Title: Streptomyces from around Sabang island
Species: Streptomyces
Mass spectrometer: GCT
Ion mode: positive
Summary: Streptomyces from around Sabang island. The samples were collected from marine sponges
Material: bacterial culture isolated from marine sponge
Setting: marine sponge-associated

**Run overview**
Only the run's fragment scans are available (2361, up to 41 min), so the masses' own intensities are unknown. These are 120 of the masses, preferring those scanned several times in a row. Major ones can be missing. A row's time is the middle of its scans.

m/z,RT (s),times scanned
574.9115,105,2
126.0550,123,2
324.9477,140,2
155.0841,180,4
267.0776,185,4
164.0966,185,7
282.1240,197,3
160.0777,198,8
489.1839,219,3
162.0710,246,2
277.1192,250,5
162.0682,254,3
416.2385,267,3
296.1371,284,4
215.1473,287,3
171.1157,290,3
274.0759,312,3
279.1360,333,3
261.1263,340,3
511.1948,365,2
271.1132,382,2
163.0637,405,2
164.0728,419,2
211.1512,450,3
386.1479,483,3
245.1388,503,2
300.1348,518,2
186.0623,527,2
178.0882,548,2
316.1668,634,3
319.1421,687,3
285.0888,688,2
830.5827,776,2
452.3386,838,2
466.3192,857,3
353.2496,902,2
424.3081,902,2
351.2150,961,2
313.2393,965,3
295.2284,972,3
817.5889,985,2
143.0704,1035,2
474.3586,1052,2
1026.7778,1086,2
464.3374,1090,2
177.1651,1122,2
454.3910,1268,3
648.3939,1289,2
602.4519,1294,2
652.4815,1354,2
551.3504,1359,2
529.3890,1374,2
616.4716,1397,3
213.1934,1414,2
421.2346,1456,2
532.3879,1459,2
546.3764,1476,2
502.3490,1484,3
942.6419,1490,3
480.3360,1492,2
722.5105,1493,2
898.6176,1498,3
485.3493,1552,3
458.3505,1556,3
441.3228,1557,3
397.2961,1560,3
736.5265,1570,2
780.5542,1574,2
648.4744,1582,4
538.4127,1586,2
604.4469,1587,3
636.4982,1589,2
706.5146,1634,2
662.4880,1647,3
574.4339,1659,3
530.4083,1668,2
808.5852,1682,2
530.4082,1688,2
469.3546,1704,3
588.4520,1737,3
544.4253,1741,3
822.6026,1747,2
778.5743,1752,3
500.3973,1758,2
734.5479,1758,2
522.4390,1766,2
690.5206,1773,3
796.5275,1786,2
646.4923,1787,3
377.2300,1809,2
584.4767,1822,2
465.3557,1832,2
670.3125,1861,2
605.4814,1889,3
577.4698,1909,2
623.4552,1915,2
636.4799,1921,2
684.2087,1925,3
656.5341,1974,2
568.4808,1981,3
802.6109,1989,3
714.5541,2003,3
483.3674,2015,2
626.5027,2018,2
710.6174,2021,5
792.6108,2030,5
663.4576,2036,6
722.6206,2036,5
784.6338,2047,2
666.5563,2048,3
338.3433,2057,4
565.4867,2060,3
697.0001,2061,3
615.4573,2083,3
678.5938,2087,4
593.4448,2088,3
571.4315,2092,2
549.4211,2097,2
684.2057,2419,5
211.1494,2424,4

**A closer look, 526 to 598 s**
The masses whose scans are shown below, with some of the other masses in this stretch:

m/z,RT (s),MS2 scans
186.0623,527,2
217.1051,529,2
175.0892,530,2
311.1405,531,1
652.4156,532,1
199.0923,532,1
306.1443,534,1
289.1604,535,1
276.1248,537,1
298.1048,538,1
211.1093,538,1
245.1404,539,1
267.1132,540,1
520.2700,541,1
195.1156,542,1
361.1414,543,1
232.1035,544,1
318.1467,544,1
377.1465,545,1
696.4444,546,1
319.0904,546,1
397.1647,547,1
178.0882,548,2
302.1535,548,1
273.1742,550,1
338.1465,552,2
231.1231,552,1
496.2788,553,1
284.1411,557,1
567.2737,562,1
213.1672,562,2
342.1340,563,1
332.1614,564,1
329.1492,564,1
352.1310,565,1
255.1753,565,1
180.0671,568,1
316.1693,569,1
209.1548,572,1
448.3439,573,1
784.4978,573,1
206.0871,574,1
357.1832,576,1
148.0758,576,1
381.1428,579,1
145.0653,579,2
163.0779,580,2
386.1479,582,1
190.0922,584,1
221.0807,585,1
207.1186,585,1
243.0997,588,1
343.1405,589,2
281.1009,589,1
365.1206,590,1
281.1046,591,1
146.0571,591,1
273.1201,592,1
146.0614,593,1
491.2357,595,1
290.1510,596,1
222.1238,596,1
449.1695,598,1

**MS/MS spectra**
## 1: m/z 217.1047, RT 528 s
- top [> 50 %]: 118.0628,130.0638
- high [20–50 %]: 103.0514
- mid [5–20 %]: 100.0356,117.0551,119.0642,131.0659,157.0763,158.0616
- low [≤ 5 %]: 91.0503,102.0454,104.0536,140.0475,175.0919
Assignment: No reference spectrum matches. No confident formula.

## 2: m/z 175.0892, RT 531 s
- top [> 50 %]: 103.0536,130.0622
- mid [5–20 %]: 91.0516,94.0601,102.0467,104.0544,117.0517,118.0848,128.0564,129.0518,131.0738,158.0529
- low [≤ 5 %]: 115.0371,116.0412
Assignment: Likely formula C10H10N2O ([M+H]+, ion C10H11N2O+). Some main peaks are unassigned, so the spectrum may be mixed.

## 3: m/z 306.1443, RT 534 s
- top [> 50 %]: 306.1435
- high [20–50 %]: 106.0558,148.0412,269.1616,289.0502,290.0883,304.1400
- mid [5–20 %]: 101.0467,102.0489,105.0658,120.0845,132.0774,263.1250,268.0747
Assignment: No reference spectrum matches. No confident formula. Low-mass fragments fit 105.0658 C3H9N2O2+.

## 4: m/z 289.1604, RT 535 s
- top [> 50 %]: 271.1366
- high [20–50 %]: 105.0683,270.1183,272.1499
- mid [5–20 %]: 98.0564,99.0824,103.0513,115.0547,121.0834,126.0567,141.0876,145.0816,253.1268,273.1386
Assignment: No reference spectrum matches. No confident formula. Low-mass fragments fit 115.0547 C9H7+.

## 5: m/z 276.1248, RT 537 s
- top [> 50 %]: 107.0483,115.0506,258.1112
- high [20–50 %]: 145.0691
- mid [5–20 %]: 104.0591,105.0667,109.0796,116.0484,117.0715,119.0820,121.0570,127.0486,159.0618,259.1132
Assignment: Composition C15H18NO4+; not identified further.

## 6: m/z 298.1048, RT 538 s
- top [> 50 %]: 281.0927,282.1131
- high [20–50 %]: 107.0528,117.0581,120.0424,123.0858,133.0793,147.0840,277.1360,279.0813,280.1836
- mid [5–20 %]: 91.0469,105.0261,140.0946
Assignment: Composition C15H17NNaO4+; not identified further. Another ion of the same compound would help confirm this. Some main peaks are unassigned, so the spectrum may be mixed.

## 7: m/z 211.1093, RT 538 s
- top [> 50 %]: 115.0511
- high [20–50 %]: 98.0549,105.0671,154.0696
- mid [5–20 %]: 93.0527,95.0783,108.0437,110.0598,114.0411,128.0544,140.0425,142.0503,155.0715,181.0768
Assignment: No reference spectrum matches. Tentative formulas, best first: C10H15N2O3+, score 0.15. Low-mass fragments fit 155.0715 C8H11O3+, 142.0503 C6H8NO3+.

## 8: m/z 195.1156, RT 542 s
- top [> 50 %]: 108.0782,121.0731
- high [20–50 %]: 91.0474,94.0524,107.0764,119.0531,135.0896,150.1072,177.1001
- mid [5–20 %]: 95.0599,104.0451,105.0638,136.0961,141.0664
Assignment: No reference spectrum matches. No confident formula.

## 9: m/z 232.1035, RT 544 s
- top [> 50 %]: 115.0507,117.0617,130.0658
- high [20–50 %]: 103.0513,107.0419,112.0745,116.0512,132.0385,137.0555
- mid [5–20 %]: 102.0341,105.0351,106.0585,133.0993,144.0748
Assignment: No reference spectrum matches. No confident formula.

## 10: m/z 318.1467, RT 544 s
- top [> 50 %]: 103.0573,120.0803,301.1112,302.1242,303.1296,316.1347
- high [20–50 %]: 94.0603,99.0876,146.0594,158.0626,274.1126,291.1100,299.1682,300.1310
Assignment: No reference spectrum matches. No confident formula.

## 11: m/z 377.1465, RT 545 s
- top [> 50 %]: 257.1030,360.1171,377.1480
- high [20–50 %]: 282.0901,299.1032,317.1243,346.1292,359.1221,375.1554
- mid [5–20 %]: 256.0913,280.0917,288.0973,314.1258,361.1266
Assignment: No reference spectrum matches. No confident formula. Precursor loses C2H4O2 to 317.1243.

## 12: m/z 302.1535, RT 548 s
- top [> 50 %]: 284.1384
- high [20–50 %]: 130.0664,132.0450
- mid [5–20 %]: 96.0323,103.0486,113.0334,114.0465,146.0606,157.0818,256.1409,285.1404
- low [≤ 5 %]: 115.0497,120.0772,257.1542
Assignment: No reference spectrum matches. Tentative formulas, best first: C16H20N3O3+, score 0.08. Low-mass fragments fit 130.0664 C9H8N+.

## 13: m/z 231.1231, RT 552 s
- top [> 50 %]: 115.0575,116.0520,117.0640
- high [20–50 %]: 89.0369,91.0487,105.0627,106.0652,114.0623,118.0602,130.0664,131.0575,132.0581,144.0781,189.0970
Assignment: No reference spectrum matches. No confident formula. Low-mass fragments fit 106.0652 C7H8N+.

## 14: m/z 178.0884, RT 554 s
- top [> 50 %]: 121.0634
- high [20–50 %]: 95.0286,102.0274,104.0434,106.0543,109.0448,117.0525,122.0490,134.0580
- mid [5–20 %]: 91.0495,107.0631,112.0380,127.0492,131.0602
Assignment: Tentative composition C10H12NO2+. The call may need more than this one scan. Some main peaks are unassigned, so the spectrum may be mixed.

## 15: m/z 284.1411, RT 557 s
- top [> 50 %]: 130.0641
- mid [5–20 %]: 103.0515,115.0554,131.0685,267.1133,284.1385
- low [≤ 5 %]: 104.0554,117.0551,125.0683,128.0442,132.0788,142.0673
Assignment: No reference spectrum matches. Tentative formulas, best first: C11H23N3NaO2S+, score 0.20. Low-mass fragments fit 115.0554 C9H7+.

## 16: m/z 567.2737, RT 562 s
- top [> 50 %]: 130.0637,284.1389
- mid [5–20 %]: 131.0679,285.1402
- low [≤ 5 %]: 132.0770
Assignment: Composition C32H35N6O4+; not identified further. Estimated probability 1.00. Likely class: Carboxylic acids and derivatives.

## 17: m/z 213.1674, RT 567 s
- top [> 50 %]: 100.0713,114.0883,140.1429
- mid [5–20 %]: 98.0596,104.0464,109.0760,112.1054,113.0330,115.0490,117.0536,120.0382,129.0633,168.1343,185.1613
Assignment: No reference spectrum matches. No confident formula.

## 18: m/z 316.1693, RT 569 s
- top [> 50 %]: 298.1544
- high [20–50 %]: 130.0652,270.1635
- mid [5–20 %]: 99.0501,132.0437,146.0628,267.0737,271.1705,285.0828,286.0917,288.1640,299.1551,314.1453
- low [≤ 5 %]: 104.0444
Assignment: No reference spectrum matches. Tentative formulas, best first: C17H22N3O3+, score 0.20. Precursor loses CH2O2 to 270.1635. Low-mass fragments fit 130.0652 C9H8N+.

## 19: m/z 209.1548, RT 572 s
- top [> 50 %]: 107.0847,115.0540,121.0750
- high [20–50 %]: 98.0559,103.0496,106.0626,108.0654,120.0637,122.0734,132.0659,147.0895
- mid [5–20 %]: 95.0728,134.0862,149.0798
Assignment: Tentative composition C13H21O2+. Some main peaks are unassigned, so the spectrum may be mixed.

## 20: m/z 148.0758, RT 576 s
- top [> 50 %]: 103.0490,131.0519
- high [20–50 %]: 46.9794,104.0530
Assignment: Composition C9H10NO+; not identified further. Some main peaks are unassigned, so the spectrum may be mixed.

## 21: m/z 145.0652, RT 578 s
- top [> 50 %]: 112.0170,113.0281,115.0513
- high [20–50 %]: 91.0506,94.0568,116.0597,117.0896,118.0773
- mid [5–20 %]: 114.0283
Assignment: Likely formula C10H8O ([M+H]+, ion C10H9O+). Some main peaks are unassigned, so the spectrum may be mixed.

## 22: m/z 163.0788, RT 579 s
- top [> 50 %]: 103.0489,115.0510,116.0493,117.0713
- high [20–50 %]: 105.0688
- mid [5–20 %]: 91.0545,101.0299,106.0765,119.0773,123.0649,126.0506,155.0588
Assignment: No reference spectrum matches. No confident formula.

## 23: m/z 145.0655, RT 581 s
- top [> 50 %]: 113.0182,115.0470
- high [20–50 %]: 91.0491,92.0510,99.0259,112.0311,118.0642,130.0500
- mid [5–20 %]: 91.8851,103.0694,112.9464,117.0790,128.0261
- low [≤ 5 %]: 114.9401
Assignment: Tentative composition C10H9O+. Some main peaks are unassigned, so the spectrum may be mixed.

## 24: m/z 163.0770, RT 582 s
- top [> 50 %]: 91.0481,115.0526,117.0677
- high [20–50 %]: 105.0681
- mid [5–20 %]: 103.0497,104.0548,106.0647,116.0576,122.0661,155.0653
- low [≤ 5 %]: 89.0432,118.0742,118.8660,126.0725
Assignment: Tentative composition C10H11O2+. Another ion of the same compound would help confirm this. Some main peaks are unassigned, so the spectrum may be mixed.

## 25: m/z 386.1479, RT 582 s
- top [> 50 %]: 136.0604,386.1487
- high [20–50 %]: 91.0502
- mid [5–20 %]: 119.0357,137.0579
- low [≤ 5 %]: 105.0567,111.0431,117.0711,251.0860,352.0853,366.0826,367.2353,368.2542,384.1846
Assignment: Likely formula C18H19N5O5 ([M+H]+, ion C18H20N5O5+). Estimated probability 0.93.
Chance of each structure for C18H19N5O5 [M+H]+:
- Cc1ccc(C(=O)OCC2OC(n3cnc4c(N)ncnc43)C(O)C2O)cc1, p=0.13
- Nc1ncnc2c1ncn2C1OC(COC(=O)Cc2ccccc2)C(O)C1O, p=0.10
- something else, p=0.77
Fragment ions:
- 386.1487: precursor
- 137.0579: C6H7N3O+•
- 136.0604: C4H10NO4+
- 119.0357: C5H3N4+
- 117.0711: C9H9+
- 91.0502: C2H7N2O2+

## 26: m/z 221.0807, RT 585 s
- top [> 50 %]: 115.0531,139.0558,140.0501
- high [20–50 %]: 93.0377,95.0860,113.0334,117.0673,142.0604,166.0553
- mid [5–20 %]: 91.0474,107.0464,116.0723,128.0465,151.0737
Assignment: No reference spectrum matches. No confident formula. Low-mass fragments fit 142.0604 C5H8N3O2+, 95.0860 C7H11+.

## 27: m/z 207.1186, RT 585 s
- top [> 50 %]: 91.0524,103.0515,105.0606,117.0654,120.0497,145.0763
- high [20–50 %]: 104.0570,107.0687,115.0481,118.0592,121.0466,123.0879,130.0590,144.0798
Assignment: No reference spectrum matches. No confident formula.

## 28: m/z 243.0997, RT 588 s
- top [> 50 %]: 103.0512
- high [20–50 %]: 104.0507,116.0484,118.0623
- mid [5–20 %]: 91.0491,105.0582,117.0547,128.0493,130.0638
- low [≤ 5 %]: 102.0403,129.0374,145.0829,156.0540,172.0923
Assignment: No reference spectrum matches. No confident formula. Low-mass fragments fit 104.0507 C7H6N+.

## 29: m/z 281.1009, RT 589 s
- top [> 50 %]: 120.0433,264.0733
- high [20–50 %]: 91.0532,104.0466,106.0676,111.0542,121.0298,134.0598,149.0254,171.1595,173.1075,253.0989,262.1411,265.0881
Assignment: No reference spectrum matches. No confident formula. Precursor loses NH3 to 264.0733. Low-mass fragments fit 173.1075 C11H13N2+.

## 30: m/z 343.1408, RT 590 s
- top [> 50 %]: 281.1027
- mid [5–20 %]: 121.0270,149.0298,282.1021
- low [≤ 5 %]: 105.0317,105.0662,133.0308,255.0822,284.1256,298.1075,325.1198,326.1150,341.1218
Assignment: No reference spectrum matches. Tentative formulas, best first: C17H19N4O4+, score 0.38.

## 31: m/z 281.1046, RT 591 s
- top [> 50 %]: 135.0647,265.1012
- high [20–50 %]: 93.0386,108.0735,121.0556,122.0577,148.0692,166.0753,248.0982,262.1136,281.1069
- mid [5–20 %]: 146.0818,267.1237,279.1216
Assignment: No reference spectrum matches. No confident formula.

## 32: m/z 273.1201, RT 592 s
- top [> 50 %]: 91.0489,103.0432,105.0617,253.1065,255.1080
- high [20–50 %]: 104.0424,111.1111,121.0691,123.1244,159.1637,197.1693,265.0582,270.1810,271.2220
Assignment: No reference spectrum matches. No confident formula. Precursor loses H2O to 255.1080.

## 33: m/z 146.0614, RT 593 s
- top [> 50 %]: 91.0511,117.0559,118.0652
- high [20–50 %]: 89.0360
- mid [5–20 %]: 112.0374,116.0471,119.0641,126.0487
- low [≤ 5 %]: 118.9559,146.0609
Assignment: C9H7NO, seen as [M+H]+. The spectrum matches Indole-3-carboxaldehyde, O=Cc1c[nH]c2ccccc12 (MSI level 2). Ambiguous: Indole-4-carboxaldehyde (O=Cc1cccc2[nH]ccc12) fits too. Compound class: Indoles and derivatives.
Fragment ions:
- 146.0609: precursor
- 118.0652: C8H8N+ (loss of CO)

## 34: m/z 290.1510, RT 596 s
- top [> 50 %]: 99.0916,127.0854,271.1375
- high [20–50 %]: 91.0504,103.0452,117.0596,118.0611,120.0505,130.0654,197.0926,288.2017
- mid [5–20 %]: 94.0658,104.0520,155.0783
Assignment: Tentative composition C15H20N3O3+.

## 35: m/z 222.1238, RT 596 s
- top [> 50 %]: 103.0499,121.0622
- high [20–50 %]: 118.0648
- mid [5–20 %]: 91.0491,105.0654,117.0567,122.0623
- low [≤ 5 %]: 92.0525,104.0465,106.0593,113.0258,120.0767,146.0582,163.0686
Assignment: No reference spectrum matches. No confident formula. Low-mass fragments fit 103.0499 C3H7N2O2+.

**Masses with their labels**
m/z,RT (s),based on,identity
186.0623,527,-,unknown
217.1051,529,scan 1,unknown
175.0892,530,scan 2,probably C10H10N2O [M+H]+ (the spectrum may be mixed)
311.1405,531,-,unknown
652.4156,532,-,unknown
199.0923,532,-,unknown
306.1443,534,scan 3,unknown
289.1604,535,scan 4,unknown
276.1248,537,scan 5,probably C15H18NO4+
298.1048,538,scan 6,probably C15H17NNaO4+ (the spectrum may be mixed)
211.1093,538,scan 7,unknown
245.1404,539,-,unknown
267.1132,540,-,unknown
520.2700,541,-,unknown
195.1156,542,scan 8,unknown
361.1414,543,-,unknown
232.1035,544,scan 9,unknown
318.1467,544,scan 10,unknown
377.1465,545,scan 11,unknown
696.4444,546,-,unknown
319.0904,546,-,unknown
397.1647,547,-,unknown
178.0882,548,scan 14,tentatively C10H12NO2+ (the spectrum may be mixed)
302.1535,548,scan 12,unknown
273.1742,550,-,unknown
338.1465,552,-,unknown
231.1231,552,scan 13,unknown
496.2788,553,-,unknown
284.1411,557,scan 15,unknown
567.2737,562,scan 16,C32H35N6O4+
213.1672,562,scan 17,unknown
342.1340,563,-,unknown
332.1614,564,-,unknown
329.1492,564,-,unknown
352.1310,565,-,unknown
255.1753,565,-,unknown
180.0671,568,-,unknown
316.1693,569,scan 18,unknown
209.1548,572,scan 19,tentatively C13H21O2+ (the spectrum may be mixed)
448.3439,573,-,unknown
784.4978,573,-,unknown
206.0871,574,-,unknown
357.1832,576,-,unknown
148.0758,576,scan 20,probably C9H10NO+ (the spectrum may be mixed)
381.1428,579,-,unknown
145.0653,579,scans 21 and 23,probably C10H8O [M+H]+ (the spectrum may be mixed)
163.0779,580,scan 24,tentatively C10H11O2+ (the spectrum may be mixed)
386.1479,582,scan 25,probably C18H19N5O5 [M+H]+
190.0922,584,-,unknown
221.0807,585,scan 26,unknown
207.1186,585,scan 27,unknown
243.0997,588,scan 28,unknown
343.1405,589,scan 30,unknown
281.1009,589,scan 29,unknown
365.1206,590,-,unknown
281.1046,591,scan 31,unknown
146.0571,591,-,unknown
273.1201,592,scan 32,unknown
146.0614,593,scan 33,"putatively Indole-3-carboxaldehyde or an isomer, C9H7NO [M+H]+"
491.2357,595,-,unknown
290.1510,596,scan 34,tentatively C15H20N3O3+
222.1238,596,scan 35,unknown
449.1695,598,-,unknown